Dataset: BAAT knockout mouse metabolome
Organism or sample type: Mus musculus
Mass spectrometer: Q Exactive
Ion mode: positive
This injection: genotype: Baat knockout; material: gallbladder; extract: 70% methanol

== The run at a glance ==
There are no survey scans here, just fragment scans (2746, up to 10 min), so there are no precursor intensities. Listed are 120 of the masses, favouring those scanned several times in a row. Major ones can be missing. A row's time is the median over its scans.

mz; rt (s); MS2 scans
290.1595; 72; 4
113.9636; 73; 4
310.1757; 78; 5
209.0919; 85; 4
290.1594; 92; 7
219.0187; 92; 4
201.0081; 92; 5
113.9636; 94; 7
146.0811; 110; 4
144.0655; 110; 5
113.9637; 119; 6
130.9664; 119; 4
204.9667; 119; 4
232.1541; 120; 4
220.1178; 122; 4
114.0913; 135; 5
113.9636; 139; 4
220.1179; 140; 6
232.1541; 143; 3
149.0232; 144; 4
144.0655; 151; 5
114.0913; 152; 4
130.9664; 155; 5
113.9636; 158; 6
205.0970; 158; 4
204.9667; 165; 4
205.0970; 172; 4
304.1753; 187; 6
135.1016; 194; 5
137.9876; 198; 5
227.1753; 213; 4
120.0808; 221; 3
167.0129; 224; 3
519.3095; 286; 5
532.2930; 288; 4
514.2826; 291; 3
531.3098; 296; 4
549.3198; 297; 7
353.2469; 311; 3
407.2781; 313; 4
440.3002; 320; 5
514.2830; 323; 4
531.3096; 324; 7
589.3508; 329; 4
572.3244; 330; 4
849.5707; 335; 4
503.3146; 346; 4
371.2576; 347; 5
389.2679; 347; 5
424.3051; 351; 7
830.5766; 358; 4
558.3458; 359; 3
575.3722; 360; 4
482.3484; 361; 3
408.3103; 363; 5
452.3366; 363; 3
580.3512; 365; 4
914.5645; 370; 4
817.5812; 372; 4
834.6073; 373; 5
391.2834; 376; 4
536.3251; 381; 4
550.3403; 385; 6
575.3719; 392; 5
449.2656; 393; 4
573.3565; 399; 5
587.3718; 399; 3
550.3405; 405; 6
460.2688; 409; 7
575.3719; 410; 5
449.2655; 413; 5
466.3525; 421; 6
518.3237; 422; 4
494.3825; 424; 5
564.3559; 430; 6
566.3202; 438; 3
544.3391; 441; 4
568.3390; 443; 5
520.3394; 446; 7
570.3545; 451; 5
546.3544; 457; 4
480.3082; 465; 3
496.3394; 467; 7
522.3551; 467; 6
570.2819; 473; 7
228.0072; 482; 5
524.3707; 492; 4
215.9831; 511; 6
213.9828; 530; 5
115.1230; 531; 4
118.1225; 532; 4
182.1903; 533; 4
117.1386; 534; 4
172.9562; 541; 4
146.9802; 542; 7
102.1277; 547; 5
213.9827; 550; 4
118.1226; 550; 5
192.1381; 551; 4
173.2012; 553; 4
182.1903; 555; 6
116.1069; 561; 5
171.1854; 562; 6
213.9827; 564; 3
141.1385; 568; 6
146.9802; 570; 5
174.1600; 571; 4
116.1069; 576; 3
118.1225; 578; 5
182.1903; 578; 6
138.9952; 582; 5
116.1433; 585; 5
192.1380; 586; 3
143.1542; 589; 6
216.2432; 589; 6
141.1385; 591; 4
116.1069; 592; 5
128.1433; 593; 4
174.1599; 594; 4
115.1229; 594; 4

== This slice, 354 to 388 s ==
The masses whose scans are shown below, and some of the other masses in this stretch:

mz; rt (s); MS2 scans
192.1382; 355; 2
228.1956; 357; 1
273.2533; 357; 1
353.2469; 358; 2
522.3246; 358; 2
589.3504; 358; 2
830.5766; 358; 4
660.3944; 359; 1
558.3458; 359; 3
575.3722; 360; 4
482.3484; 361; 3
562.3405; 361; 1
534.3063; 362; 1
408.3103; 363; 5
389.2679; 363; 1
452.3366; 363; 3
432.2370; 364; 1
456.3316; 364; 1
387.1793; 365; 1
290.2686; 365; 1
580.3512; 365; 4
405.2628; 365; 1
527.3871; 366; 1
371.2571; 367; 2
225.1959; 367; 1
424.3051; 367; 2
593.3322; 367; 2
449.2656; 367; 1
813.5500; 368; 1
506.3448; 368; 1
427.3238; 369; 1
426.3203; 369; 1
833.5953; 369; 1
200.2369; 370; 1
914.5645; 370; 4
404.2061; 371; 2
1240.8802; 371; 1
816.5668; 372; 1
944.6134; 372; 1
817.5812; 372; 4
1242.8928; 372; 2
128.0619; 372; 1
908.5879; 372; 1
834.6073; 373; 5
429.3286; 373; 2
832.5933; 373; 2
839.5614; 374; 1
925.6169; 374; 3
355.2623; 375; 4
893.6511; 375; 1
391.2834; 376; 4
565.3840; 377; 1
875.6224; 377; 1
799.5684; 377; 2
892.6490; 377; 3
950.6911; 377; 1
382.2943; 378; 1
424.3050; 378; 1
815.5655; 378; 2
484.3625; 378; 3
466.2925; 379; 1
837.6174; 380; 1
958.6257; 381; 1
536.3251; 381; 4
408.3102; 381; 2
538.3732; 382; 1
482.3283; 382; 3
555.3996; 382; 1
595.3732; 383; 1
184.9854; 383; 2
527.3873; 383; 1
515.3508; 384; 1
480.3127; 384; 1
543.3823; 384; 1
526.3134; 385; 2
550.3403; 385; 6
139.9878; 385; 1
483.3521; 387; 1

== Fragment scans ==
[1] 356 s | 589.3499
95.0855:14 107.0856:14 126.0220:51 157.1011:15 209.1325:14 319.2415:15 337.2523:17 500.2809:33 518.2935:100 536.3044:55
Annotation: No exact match. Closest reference: a known compound, CC(CCC(=O)O)C1CCC2C3C(O)CC4CC(NCCS(=O)(=O)O)CCC4(C)C3CC(O)C12C ([M+NH4]+ 533.3255), shifted by +56.0262 (+C3H4O). Likely C29H49NO8S, observed as [M+NH4]+. The formula is firmer than the structure.
Peaks: 95.0855 C7H11+; 107.0856 C8H11+; 126.0220 C2H8NO3S+; 157.1011 C12H13+; 337.2523 C16H37N2O3S+; 500.2809 C29H42NO4S+; 518.2935 C29H44NO5S+; 536.3044 C29H46NO6S+

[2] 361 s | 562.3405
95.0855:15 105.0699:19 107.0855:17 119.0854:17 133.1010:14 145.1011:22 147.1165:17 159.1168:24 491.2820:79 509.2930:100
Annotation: Ion C28H52NO8S+, likely [M+NH4]+ of C28H48O8S; structure open. Likely class: Steroids and steroid derivatives.
Peaks: 95.0855 C7H11+; 105.0699 C8H9+; 107.0855 C8H11+; 119.0854 C9H11+; 133.1010 C10H13+; 145.1011 C11H13+; 147.1165 C11H15+; 159.1168 C12H15+; 491.2820 C28H43O5S+; 509.2930 C28H45O6S+

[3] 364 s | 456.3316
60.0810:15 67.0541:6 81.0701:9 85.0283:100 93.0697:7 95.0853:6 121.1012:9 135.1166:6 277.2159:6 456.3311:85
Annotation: Level 3: CAR 18:2;O2 | C25H45NO6 | [M+H]+.
Peaks: 60.0810 C3H10N+; 67.0541 C5H7+; 81.0701 C6H9+; 85.0283 C4H5O2+; 93.0697 C7H9+; 95.0853 C7H11+; 121.1012 C9H13+; 135.1166 C10H15+; 277.2159 C18H29O2+; 456.3311 C25H46NO6+ (precursor)

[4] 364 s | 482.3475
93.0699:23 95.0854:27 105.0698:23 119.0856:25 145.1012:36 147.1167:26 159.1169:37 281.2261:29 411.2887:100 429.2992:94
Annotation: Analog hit: 3-Dehydrocholic acid | CC(CCC(=O)O)C1CCC2C3C(O)CC4CC(=O)CCC4(C)C3CC(O)C12C | [M+NH4]+ | delta +58.0419 | +C3H6O. Formula C27H44O6, [M+NH4]+. The formula is firmer than the structure.
Peaks: 93.0699 C7H9+; 95.0854 C7H11+; 105.0698 C8H9+; 119.0856 C9H11+; 145.1012 C11H13+; 147.1167 C11H15+; 159.1169 C12H15+; 411.2887 C27H39O3+; 429.2992 C27H41O4+

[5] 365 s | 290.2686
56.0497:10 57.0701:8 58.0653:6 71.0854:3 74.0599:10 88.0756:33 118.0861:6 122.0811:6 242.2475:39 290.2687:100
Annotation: The ion is C16H36NO3+. Likely class: Organonitrogen compounds.
Peaks: 56.0497 C3H6N+; 57.0701 C4H9+; 58.0653 C3H8N+; 71.0854 C5H11+; 74.0599 C3H8NO+; 88.0756 C4H10NO+; 118.0861 C5H12NO2+; 122.0811 C4H12NO3+; 242.2475 C15H32NO+; 290.2687 C16H36NO3+ (precursor)

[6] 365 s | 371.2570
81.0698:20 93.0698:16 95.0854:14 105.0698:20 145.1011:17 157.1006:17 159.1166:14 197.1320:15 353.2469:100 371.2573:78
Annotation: The ion is C24H35O3+. Likely class: Steroids and steroid derivatives. May be an in-source fragment.
Peaks: 81.0698 C6H9+; 93.0698 C7H9+; 95.0854 C7H11+; 105.0698 C8H9+; 145.1011 C11H13+; 157.1006 C12H13+; 159.1166 C12H15+; 197.1320 C15H17+; 353.2469 C24H33O2+; 371.2573 C24H35O3+ (precursor)

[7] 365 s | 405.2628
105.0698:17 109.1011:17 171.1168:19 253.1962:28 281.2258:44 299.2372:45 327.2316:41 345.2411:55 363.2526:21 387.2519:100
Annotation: Ion C24H37O5+, likely [M+H]+ of C24H36O5; structure open. Likely class: Steroids and steroid derivatives.
Peaks: 105.0698 C8H9+; 109.1011 C8H13+; 171.1168 C13H15+; 281.2258 C21H29+; 299.2372 C21H31O+; 327.2316 C22H31O2+; 345.2411 C22H33O3+; 363.2526 C22H35O4+; 387.2519 C24H35O4+
Ranked candidates for C24H36O5 [M+H]+: CC(=O)OC1CCC2(C)C(CCC3C4CCC(C(C)C(=O)O)C4(C)CC(=O)C32)C1, p=20%; CC(=O)OCC(=O)C1C(C)CC2C3CCC4CC(O)CCC4(C)C3C(=O)CC21C, p=5%; CC(=O)OCC(=O)C1CCC2C3CCC4(C)CC(O)CCC4(C)C3C(=O)CC12C, p=5%; CC(=O)OC1(C)C(=O)OC2CC3C4CCC5CC(O)CCC5(C)C4CCC3(C)C21 (in silico), p=4%; something else, p=66%

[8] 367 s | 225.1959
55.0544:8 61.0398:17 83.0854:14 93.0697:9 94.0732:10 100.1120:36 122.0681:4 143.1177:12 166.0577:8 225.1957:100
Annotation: [M+H]+ of C13H24N2O: Dicyclohexylurea, O=C(NC1CCCCC1)NC1CCCCC1. Likely class: Organic carbonic acids and derivatives.
Peaks: 55.0544 C4H7+; 83.0854 C6H11+; 93.0697 C7H9+; 100.1120 C6H14N+; 143.1177 C7H15N2O+; 225.1957 C13H25N2O+ (precursor)
Ranked candidates for C13H24N2O [M+H]+: Dicyclohexylurea, O=C(NC1CCCCC1)NC1CCCCC1, p=97%; something else, p=3%

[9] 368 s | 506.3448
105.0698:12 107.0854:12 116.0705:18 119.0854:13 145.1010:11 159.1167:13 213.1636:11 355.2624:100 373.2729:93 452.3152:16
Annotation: Level 3: C29H47NO6 | [M+H]+ | CC(CCC(=O)O)C1CCC2C3C(O)CC4CC(N5CCCC5C(=O)O)CCC4(C)C3CC(O)C12C or isomer.
Peaks: 105.0698 C8H9+; 107.0854 C8H11+; 116.0705 C5H10NO2+; 119.0854 C9H11+; 145.1010 C11H13+; 159.1167 C12H15+; 213.1636 C16H21+; 355.2624 C24H35O2+

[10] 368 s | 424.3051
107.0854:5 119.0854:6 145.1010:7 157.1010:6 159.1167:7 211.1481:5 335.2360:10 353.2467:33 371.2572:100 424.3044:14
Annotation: [M+NH4]+ of 3-Dehydrocholic acid (C24H38O5); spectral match. OC1CC2CC(=O)CCC2(C)C2CC(O)C3(C)C(C(C)CCC(=O)O)CCC3C12. Belongs to Steroids and steroid derivatives.
Peaks: 107.0854 C8H11+; 119.0854 C9H11+; 145.1010 C11H13+; 157.1010 C12H13+; 159.1167 C12H15+; 211.1481 C16H19+; 335.2360 C24H31O+; 353.2467 C24H33O2+; 371.2572 C24H35O3+; 424.3044 C24H42NO5+ (precursor)

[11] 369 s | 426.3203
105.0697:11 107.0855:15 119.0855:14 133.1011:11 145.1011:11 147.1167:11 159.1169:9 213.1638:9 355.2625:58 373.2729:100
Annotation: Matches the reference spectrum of cholic acid. Formula C24H40O5, ion [M+NH4]+, structure CC(CCC(=O)O)C1CCC2C3C(O)CC4CC(O)CCC4(C)C3CC(O)C12C. A positional isomer or stereoisomer could give the same spectrum. Belongs to Steroids and steroid derivatives.
Peaks: 105.0697 C8H9+; 107.0855 C8H11+; 119.0855 C9H11+; 133.1011 C10H13+; 145.1011 C11H13+; 147.1167 C11H15+; 159.1169 C12H15+; 213.1638 C16H21+; 355.2625 C24H35O2+; 373.2729 C24H37O3+

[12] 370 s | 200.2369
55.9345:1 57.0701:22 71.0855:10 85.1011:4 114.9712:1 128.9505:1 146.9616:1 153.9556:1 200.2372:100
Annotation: The ion is C13H30N+. Likely class: Organonitrogen compounds.
Peaks: 57.0701 C4H9+; 71.0855 C5H11+; 85.1011 C6H13+; 200.2372 C13H30N+ (precursor)

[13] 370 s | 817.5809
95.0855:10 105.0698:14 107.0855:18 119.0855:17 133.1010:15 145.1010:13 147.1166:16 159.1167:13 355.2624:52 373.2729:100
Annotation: The ion is C48H81O10+. Likely class: Steroids and steroid derivatives.
Peaks: 95.0855 C7H11+; 105.0698 C8H9+; 107.0855 C8H11+; 119.0855 C9H11+; 133.1010 C10H13+; 145.1010 C11H13+; 147.1166 C11H15+; 159.1167 C12H15+; 355.2624 C24H35O2+; 373.2729 C24H37O3+

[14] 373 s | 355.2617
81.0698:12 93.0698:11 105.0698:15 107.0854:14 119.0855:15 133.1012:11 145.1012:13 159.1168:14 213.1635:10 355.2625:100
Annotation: The ion is C24H35O2+. Likely class: Steroids and steroid derivatives. May be an in-source fragment.
Peaks: 81.0698 C6H9+; 93.0698 C7H9+; 105.0698 C8H9+; 107.0854 C8H11+; 119.0855 C9H11+; 133.1012 C10H13+; 145.1012 C11H13+; 159.1168 C12H15+; 213.1635 C16H21+; 355.2625 C24H35O2+ (precursor)

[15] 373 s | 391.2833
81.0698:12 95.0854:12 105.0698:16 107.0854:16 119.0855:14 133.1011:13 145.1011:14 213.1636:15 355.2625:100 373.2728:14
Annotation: [M+H-H2O]+ of cholic acid (C24H40O5); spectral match. CC(CCC(=O)O)C1CCC2C3C(O)CC4CC(O)CCC4(C)C3CC(O)C12C Stereochemistry is not determined. (Lipids and lipid-like molecules > Steroids and steroid derivatives).
Peaks: 81.0698 C6H9+; 95.0854 C7H11+; 105.0698 C8H9+; 107.0854 C8H11+; 119.0855 C9H11+; 133.1011 C10H13+; 145.1011 C11H13+; 213.1636 C16H21+; 355.2625 C24H35O2+; 373.2728 C24H37O3+

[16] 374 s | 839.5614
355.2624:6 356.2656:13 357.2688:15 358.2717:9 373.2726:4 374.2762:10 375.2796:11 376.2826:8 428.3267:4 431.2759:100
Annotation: Comes out with scan 15, and the two masses fit one molecule, C24H40O5, as [M+H-H2O]+ there and [2M+Na]+ here. The ion is then C48H80NaO10+.
Peaks: 355.2624 C24H35O2+; 373.2726 C24H37O3+; 431.2759 C24H40NaO5+

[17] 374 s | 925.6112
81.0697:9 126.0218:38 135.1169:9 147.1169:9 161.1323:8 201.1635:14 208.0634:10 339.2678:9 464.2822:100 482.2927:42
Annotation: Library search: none. Formula: undetermined. By mass alone: 161.1323 C12H17+, 147.1169 C11H15+, 135.1169 C10H15+, 81.0697 C6H9+.

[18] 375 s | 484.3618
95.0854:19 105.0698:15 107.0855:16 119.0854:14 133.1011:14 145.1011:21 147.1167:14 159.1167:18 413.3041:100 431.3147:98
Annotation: The ion is C27H50NO6+. Likely class: Steroids and steroid derivatives.
Peaks: 95.0854 C7H11+; 105.0698 C8H9+; 107.0855 C8H11+; 119.0854 C9H11+; 133.1011 C10H13+; 145.1011 C11H13+; 147.1167 C11H15+; 159.1167 C12H15+; 413.3041 C27H41O3+; 431.3147 C27H43O4+

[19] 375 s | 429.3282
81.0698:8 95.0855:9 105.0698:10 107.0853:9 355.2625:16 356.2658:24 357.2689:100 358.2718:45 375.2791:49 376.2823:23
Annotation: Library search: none. Formula: undetermined. By mass alone: 107.0853 C8H11+, 105.0698 C8H9+, 95.0855 C7H11+, 81.0698 C6H9+.

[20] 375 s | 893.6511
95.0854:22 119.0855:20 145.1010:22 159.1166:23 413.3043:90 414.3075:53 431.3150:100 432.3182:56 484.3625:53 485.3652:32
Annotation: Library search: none. Formula: undetermined. By mass alone: 159.1166 C12H15+, 145.1010 C11H13+, 119.0855 C9H11+, 95.0854 C7H11+.

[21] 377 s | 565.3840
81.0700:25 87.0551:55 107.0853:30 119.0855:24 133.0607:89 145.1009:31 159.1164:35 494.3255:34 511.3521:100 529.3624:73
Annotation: Ion C31H53N2O7+, likely [M+H]+ of C31H52N2O7; structure open. Likely class: Steroids and steroid derivatives.
Peaks: 81.0700 C6H9+; 87.0551 C3H7N2O+; 107.0853 C8H11+; 119.0855 C9H11+; 133.0607 C4H9N2O3+; 145.1009 C11H13+; 159.1164 C12H15+; 494.3255 C31H44NO4+; 511.3521 C31H47N2O4+; 529.3624 C31H49N2O5+

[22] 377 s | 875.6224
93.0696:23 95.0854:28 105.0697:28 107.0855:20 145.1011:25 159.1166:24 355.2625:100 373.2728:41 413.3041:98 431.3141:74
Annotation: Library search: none. Formula: undetermined. By mass alone: 159.1166 C12H15+, 145.1011 C11H13+, 107.0855 C8H11+, 105.0697 C8H9+, 95.0854 C7H11+, 93.0696 C7H9+.

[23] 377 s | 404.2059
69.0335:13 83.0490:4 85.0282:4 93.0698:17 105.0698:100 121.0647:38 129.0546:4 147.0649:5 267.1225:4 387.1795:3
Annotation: Ion C22H30NO6+, likely [M+NH4]+ of C22H26O6; structure open.
Peaks: 69.0335 C4H5O+; 93.0698 C7H9+; 105.0698 C8H9+; 121.0647 C8H9O+; 129.0546 C6H9O3+; 147.0649 C6H11O4+; 267.1225 C14H19O5+
Ranked candidates for C22H26O6 [M+NH4]+: Cc1ccc(C2OC3COC(c4ccc(C)cc4)OC3C(C(O)CO)O2)cc1, p=47%; Cc1ccc(C2OCC(C(O)C(O)C3COC(c4ccc(C)cc4)O3)O2)cc1, p=9%; Cc1ccccc1C1OC2COC(c3ccccc3C)OC2C(C(O)CO)O1, p=4%; Cc1ccc(C2OCC(C3OC(c4ccc(C)cc4)OC3C(O)CO)O2)cc1, p=3%; something else, p=37%

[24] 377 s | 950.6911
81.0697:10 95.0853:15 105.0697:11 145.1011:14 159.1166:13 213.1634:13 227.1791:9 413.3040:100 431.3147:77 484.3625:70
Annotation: [2M+NH4]+ of C27H46O6; probably CC(CCCC(CO)C(=O)O)C1CCC2C3C(O)CC4CC(O)CCC4(C)C3CC(O)C12C or a near isomer. Likely class: Steroids and steroid derivatives. Another ion of the same compound would help confirm this.
Peaks: 81.0697 C6H9+; 95.0853 C7H11+; 105.0697 C8H9+; 145.1011 C11H13+; 159.1166 C12H15+; 213.1634 C16H21+; 227.1791 C17H23+; 413.3040 C27H41O3+; 431.3147 C27H43O4+; 484.3625 C27H50NO6+

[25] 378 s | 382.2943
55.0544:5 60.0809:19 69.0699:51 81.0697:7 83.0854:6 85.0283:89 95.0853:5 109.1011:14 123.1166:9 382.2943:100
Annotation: Fragments are those of a acylcarnitine. Mass fits CAR 15:2, C22H39NO4, as [M+H]+.
Peaks: 55.0544 C4H7+; 60.0809 C3H10N+; 69.0699 C5H9+; 81.0697 C6H9+; 83.0854 C6H11+; 85.0283 C4H5O2+; 95.0853 C7H11+; 109.1011 C8H13+; 123.1166 C9H15+; 382.2943 C22H40NO4+ (precursor)

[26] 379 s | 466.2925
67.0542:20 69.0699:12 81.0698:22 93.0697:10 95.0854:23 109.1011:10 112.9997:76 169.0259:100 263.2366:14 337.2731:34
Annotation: Tentatively CCCCCC=CCC=CCCCCCCCC(=O)OCC(O)COP(=O)(O)OC or a related isomer (C22H41O7P, [M+NH4]+). Likely class: Glycerophospholipids.
Peaks: 67.0542 C5H7+; 69.0699 C5H9+; 81.0698 C6H9+; 93.0697 C7H9+; 95.0854 C7H11+; 109.1011 C8H13+; 112.9997 CH6O4P+; 169.0259 C4H10O5P+; 263.2366 C18H31O+; 337.2731 C21H37O3+

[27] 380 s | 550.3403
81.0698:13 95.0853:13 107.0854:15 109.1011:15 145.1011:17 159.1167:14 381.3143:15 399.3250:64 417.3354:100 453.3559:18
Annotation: The ion is C27H52NO8S+.

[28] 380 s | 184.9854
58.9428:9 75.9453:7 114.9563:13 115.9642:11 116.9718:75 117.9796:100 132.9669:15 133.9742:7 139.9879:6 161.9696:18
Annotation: Likely inorganic or metal-containing ion.

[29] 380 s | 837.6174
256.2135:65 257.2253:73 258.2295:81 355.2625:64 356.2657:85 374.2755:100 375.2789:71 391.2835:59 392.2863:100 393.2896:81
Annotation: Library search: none. Formula: undetermined.

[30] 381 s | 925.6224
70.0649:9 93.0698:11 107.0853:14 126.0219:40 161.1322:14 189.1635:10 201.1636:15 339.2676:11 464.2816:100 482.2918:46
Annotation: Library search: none. Formula: undetermined. By mass alone: 161.1322 C12H17+, 107.0853 C8H11+, 93.0698 C7H9+, 70.0649 C4H8N+.

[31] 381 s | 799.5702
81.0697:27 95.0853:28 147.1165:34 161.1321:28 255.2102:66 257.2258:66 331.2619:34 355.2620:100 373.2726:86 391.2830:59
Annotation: Ion formula probably C48H79O9+. Another ion of the same compound would help confirm this.
Peaks: 81.0697 C6H9+; 95.0853 C7H11+; 147.1165 C11H15+; 161.1321 C12H17+; 255.2102 C19H27+; 257.2258 C19H29+; 331.2619 C22H35O2+; 355.2620 C24H35O2+; 373.2726 C24H37O3+; 391.2830 C24H39O4+

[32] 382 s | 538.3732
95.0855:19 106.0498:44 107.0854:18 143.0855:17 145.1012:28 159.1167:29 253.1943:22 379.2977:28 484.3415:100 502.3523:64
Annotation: Ion C30H52NO7+, likely [M+H]+ of C30H51NO7; structure open. Likely class: Steroids and steroid derivatives.
Peaks: 95.0855 C7H11+; 106.0498 C3H8NO3+; 107.0854 C8H11+; 143.0855 C11H11+; 145.1012 C11H13+; 159.1167 C12H15+; 253.1943 C19H25+; 379.2977 C27H39O+; 484.3415 C30H46NO4+; 502.3523 C30H48NO5+
Ranked candidates for C30H51NO7 [M+H]+: CC(CCCC(C)C1CCC2C3C(O)CC4CC(O)CCC4(C)C3CC(O)C12C)C(=O)NC(CO)C(=O)O (in silico), p=15%; something else, p=85%

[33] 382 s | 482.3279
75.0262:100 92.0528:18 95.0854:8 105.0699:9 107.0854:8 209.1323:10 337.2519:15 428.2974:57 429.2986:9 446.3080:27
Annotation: The ion is C27H48NO4S+. Likely class: Steroids and steroid derivatives.
Peaks: 75.0262 C3H7S+; 92.0528 C3H10NS+; 95.0854 C7H11+; 105.0699 C8H9+; 107.0854 C8H11+; 209.1323 C16H17+; 337.2519 C24H33O+; 428.2974 C27H42NOS+; 446.3080 C27H44NO2S+

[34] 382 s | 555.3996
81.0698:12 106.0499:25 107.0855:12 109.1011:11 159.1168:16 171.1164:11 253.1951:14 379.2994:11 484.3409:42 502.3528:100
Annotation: Appears at about the same time as scan 32, and the two masses fit one molecule, C30H51NO7, as [M+H]+ there and [M+NH4]+ here. That would make the ion C30H55N2O7+.
Peaks: 81.0698 C6H9+; 106.0499 C3H8NO3+; 107.0855 C8H11+; 109.1011 C8H13+; 159.1168 C12H15+; 171.1164 C13H15+; 253.1951 C19H25+; 379.2994 C27H39O+; 484.3409 C30H46NO4+; 502.3528 C30H48NO5+
Ranked candidates for C30H51NO7 [M+NH4]+: CC(CCCC(C)C1CCC2C3C(O)CC4CC(O)CCC4(C)C3CC(O)C12C)C(=O)NC(CO)C(=O)O (in silico), p=16%; something else, p=84%

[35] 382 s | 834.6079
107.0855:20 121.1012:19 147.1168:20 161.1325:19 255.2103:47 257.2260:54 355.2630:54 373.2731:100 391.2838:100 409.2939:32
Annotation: Appears at about the same time as scan 15, and the two masses fit one molecule, C24H40O5, as [M+H-H2O]+ there and [2M+NH4]+ here. The ion is then C48H84NO10+.
Peaks: 107.0855 C8H11+; 121.1012 C9H13+; 147.1168 C11H15+; 161.1325 C12H17+; 255.2103 C19H27+; 257.2260 C19H29+; 355.2630 C24H35O2+; 373.2731 C24H37O3+; 391.2838 C24H39O4+; 409.2939 C24H41O5+

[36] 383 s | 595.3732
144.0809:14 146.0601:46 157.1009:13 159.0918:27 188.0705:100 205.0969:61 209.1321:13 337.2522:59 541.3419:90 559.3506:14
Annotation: Putatively Trp-CA (C35H50N2O6, [M+H]+): CC(CCC(=O)NC(Cc1c[nH]c2ccccc12)C(=O)O)C1CCC2C3C(O)CC4CC(O)CCC4(C)C3CC(O)C12C.
Peaks: 144.0809 C10H10N+; 146.0601 C9H8NO+; 157.1009 C12H13+; 159.0918 C10H11N2+ tryptophan immonium; 188.0705 C11H10NO2+; 205.0969 C11H13N2O2+; 209.1321 C16H17+; 337.2522 C24H33O+; 541.3419 C35H45N2O3+

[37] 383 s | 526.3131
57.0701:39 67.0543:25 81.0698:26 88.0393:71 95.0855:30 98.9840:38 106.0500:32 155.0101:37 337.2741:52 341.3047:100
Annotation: Tentatively the lipid LPS 18:0 (C24H48NO9P, [M+H]+).
Peaks: 57.0701 C4H9+; 67.0543 C5H7+; 81.0698 C6H9+; 88.0393 C3H6NO2+; 95.0855 C7H11+; 98.9840 H4O4P+; 106.0500 C3H8NO3+; 155.0101 C3H8O5P+; 337.2741 C21H37O3+; 341.3047 C21H41O3+

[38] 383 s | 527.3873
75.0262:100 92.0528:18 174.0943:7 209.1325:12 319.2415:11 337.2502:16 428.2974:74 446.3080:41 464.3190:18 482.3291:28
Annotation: Ion C29H55N2O4S+, likely [M+NH4]+ of C29H51NO4S; structure open. Likely class: Steroids and steroid derivatives.
Peaks: 75.0262 C3H7S+; 92.0528 C3H10NS+; 174.0943 C8H16NOS+; 319.2415 C16H35N2O2S+; 428.2974 C27H42NOS+; 446.3080 C27H44NO2S+; 464.3190 C27H46NO3S+; 482.3291 C27H48NO4S+

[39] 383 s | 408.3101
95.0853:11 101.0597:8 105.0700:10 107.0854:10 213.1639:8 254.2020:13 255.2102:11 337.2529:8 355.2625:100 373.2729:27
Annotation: Tentatively 7alpha-hydroxy-3-oxo-5beta-cholan-24-oate, CC(CCC(=O)O)C1CCC2C3C(O)CC4CC(=O)CCC4(C)C3CCC12C or a related isomer (C24H38O4, [M+NH4]+). Likely class: Steroids and steroid derivatives.
Peaks: 95.0853 C7H11+; 101.0597 C5H9O2+; 105.0700 C8H9+; 107.0854 C8H11+; 213.1639 C16H21+; 337.2529 C24H33O+; 355.2625 C24H35O2+; 373.2729 C24H37O3+

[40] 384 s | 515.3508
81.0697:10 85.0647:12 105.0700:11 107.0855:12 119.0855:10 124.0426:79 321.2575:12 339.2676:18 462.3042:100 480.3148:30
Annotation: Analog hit: Taurochenodeoxycholic acid | CC(CCC(=O)NCCS(=O)(=O)O)C1CCC2C3C(O)CC4CC(O)CCC4(C)C3CCC12C | [M+NH4]+ | delta -1.9793 | +CH2 -O. That gives C27H47NO5S ([M+NH4]+). The scaffold is a hypothesis.
Peaks: 81.0697 C6H9+; 85.0647 C5H9O+; 105.0700 C8H9+; 107.0855 C8H11+; 119.0855 C9H11+; 124.0426 C3H10NO2S+; 339.2676 C24H35O+; 462.3042 C27H44NO3S+; 480.3148 C27H46NO4S+

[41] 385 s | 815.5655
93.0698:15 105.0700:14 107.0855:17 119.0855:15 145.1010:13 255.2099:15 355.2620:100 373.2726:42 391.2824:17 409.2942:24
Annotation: Ion formula probably C48H79O10+. Another ion of the same compound would help confirm this.
Peaks: 93.0698 C7H9+; 105.0700 C8H9+; 107.0855 C8H11+; 119.0855 C9H11+; 145.1010 C11H13+; 255.2099 C19H27+; 355.2620 C24H35O2+; 373.2726 C24H37O3+; 391.2824 C24H39O4+; 409.2942 C24H41O5+

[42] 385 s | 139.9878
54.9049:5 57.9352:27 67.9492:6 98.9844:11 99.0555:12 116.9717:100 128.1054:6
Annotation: Likely inorganic or metal-containing ion. A better scan would help confirm this.

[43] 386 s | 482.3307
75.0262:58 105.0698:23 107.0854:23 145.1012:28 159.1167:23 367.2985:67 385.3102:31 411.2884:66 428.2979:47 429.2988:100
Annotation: Ion formula probably C27H48NO4S+. Likely class: Steroids and steroid derivatives.
Peaks: 75.0262 C3H7S+; 105.0698 C8H9+; 107.0854 C8H11+; 145.1012 C11H13+; 159.1167 C12H15+; 367.2985 C26H39O+; 385.3102 C26H41O2+; 428.2979 C27H42NOS+

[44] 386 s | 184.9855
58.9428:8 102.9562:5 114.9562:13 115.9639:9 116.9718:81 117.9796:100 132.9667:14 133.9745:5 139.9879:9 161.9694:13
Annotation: Likely inorganic or metal-containing ion.

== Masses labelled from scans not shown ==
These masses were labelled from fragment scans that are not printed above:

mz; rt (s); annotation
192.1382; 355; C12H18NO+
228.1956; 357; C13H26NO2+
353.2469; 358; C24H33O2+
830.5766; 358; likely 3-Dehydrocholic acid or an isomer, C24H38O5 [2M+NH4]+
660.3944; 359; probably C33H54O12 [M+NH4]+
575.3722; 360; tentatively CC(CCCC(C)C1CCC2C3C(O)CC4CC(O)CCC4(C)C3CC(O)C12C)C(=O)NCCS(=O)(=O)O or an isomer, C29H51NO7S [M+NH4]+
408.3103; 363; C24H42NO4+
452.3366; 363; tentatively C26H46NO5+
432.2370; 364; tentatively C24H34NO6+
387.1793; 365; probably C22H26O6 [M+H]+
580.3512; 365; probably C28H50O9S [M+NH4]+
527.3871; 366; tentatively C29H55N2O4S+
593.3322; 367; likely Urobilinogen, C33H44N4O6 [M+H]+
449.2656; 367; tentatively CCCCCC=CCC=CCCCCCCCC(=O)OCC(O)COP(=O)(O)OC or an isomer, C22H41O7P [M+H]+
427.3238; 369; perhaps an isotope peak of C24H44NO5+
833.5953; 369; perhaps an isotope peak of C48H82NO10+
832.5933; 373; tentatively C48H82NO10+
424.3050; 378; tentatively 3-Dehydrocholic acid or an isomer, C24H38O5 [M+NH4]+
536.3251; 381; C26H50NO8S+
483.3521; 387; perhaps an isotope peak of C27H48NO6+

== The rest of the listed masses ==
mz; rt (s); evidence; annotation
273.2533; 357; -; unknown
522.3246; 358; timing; probably [M+H-2H2O]+ of the molecule that gives 575.3722 (C29H51NO7S)
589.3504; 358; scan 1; probably C29H49NO8S [M+NH4]+
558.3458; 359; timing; probably [M+H]+ of the molecule that gives 575.3722 (C29H51NO7S)
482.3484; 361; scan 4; probably C27H44O6 [M+NH4]+
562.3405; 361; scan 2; probably C28H48O8S [M+NH4]+
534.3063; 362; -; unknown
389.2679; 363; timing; probably [M+H-H2O]+ of the molecule that gives 424.3051 (putatively 3-Dehydrocholic acid)
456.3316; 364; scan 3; CAR 18:2;O2, C25H45NO6 [M+H]+
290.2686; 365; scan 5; C16H36NO3+
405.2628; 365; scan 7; probably C24H36O5 [M+H]+
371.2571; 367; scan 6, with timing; probably [M+H-2H2O]+ of the molecule that gives 424.3051 (putatively 3-Dehydrocholic acid)
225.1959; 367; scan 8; Dicyclohexylurea, C13H24N2O [M+H]+, usually a lab contaminant
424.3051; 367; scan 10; putatively 3-Dehydrocholic acid, C24H38O5 [M+NH4]+
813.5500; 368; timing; probably [2M+H]+ of the molecule that gives 424.3051 (putatively 3-Dehydrocholic acid)
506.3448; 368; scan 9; tentatively CC(CCC(=O)O)C1CCC2C3C(O)CC4CC(N5CCCC5C(=O)O)CCC4(C)C3CC(O)C12C or an isomer, C29H47NO6 [M+H]+
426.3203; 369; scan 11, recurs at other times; putatively cholic acid, C24H40O5 [M+NH4]+ (perhaps background, or a peak's tail)
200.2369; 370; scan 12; C13H30N+
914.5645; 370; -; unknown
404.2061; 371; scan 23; probably C22H26O6 [M+NH4]+
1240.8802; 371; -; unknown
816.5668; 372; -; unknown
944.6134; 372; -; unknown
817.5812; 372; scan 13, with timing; probably [2M+H]+ of the molecule that gives 391.2834 (putatively cholic acid)
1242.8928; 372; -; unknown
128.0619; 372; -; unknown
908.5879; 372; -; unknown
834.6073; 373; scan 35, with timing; probably [2M+NH4]+ of the molecule that gives 391.2834 (putatively cholic acid)
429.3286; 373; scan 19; unknown
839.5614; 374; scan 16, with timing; probably [2M+Na]+ of the molecule that gives 391.2834 (putatively cholic acid)
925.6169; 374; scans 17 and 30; unknown
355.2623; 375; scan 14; C24H35O2+
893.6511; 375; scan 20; unknown
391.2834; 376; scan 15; putatively cholic acid, C24H40O5 [M+H-H2O]+
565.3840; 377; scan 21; probably C31H52N2O7 [M+H]+
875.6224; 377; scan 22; unknown
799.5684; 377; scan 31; tentatively C48H79O9+
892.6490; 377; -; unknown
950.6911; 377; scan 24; likely CC(CCCC(CO)C(=O)O)C1CCC2C3C(O)CC4CC(O)CCC4(C)C3CC(O)C12C or an isomer, C27H46O6 [2M+NH4]+
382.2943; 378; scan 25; CAR 15:2, C22H39NO4 [M+H]+
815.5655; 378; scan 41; tentatively C48H79O10+
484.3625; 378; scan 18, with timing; probably [M+NH4]+ of the molecule that gives 950.6911 (C27H46O6)
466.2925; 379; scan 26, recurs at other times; tentatively CCCCCC=CCC=CCCCCCCCC(=O)OCC(O)COP(=O)(O)OC or an isomer, C22H41O7P [M+NH4]+ (perhaps background, or a peak's tail)
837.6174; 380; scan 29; unknown
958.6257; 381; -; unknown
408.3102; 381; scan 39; tentatively 7alpha-hydroxy-3-oxo-5beta-cholan-24-oate or an isomer, C24H38O4 [M+NH4]+
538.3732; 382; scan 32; probably C30H51NO7 [M+H]+
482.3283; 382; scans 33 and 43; C27H48NO4S+
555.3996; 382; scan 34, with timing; probably [M+NH4]+ of the molecule that gives 538.3732 (C30H51NO7)
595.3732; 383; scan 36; putatively Trp-CA, C35H50N2O6 [M+H]+
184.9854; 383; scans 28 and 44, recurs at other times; probably an inorganic or metal-containing ion (perhaps background, or a peak's tail)
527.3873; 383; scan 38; probably C29H51NO4S [M+NH4]+
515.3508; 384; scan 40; probably C27H47NO5S [M+NH4]+
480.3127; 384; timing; probably [M+H-H2O]+ of the molecule that gives 515.3508 (C27H47NO5S)
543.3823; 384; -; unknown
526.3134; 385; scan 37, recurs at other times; tentatively LPS 18:0, C24H48NO9P [M+H]+ (perhaps background, or a peak's tail)
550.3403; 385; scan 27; probably C27H52NO8S+
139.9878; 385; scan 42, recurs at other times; probably an inorganic or metal-containing ion (perhaps background, or a peak's tail)

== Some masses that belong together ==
- At 360 s, 3 masses probably come from one molecule, tentatively CC(CCCC(C)C1CCC2C3C(O)CC4CC(O)CCC4(C)C3CC(O)C12C)C(=O)NCCS(=O)(=O)O or an isomer (C29H51NO7S): 575.3722 [M+NH4]+, 558.3458 [M+H]+ and 522.3246 [M+H-2H2O]+.
- At 367 s, 4 masses probably come from one molecule, putatively 3-Dehydrocholic acid (C24H38O5): 424.3051 [M+NH4]+, 389.2679 [M+H-H2O]+, 371.2571 [M+H-2H2O]+ and 813.5500 [2M+H]+.
- At 376 s, 4 masses probably come from one molecule, putatively cholic acid (C24H40O5): 391.2834 [M+H-H2O]+, 817.5812 [2M+H]+, 839.5614 [2M+Na]+ and 834.6073 [2M+NH4]+.
- At 377 s, 2 masses probably come from one molecule, likely CC(CCCC(CO)C(=O)O)C1CCC2C3C(O)CC4CC(O)CCC4(C)C3CC(O)C12C or an isomer (C27H46O6): 950.6911 [2M+NH4]+ and 484.3625 [M+NH4]+.
- At 382 s, 2 masses probably come from one molecule, C30H51NO7: 538.3732 [M+H]+ and 555.3996 [M+NH4]+.
- At 384 s, 2 masses probably come from one molecule, C27H47NO5S: 515.3508 [M+NH4]+ and 480.3127 [M+H-H2O]+.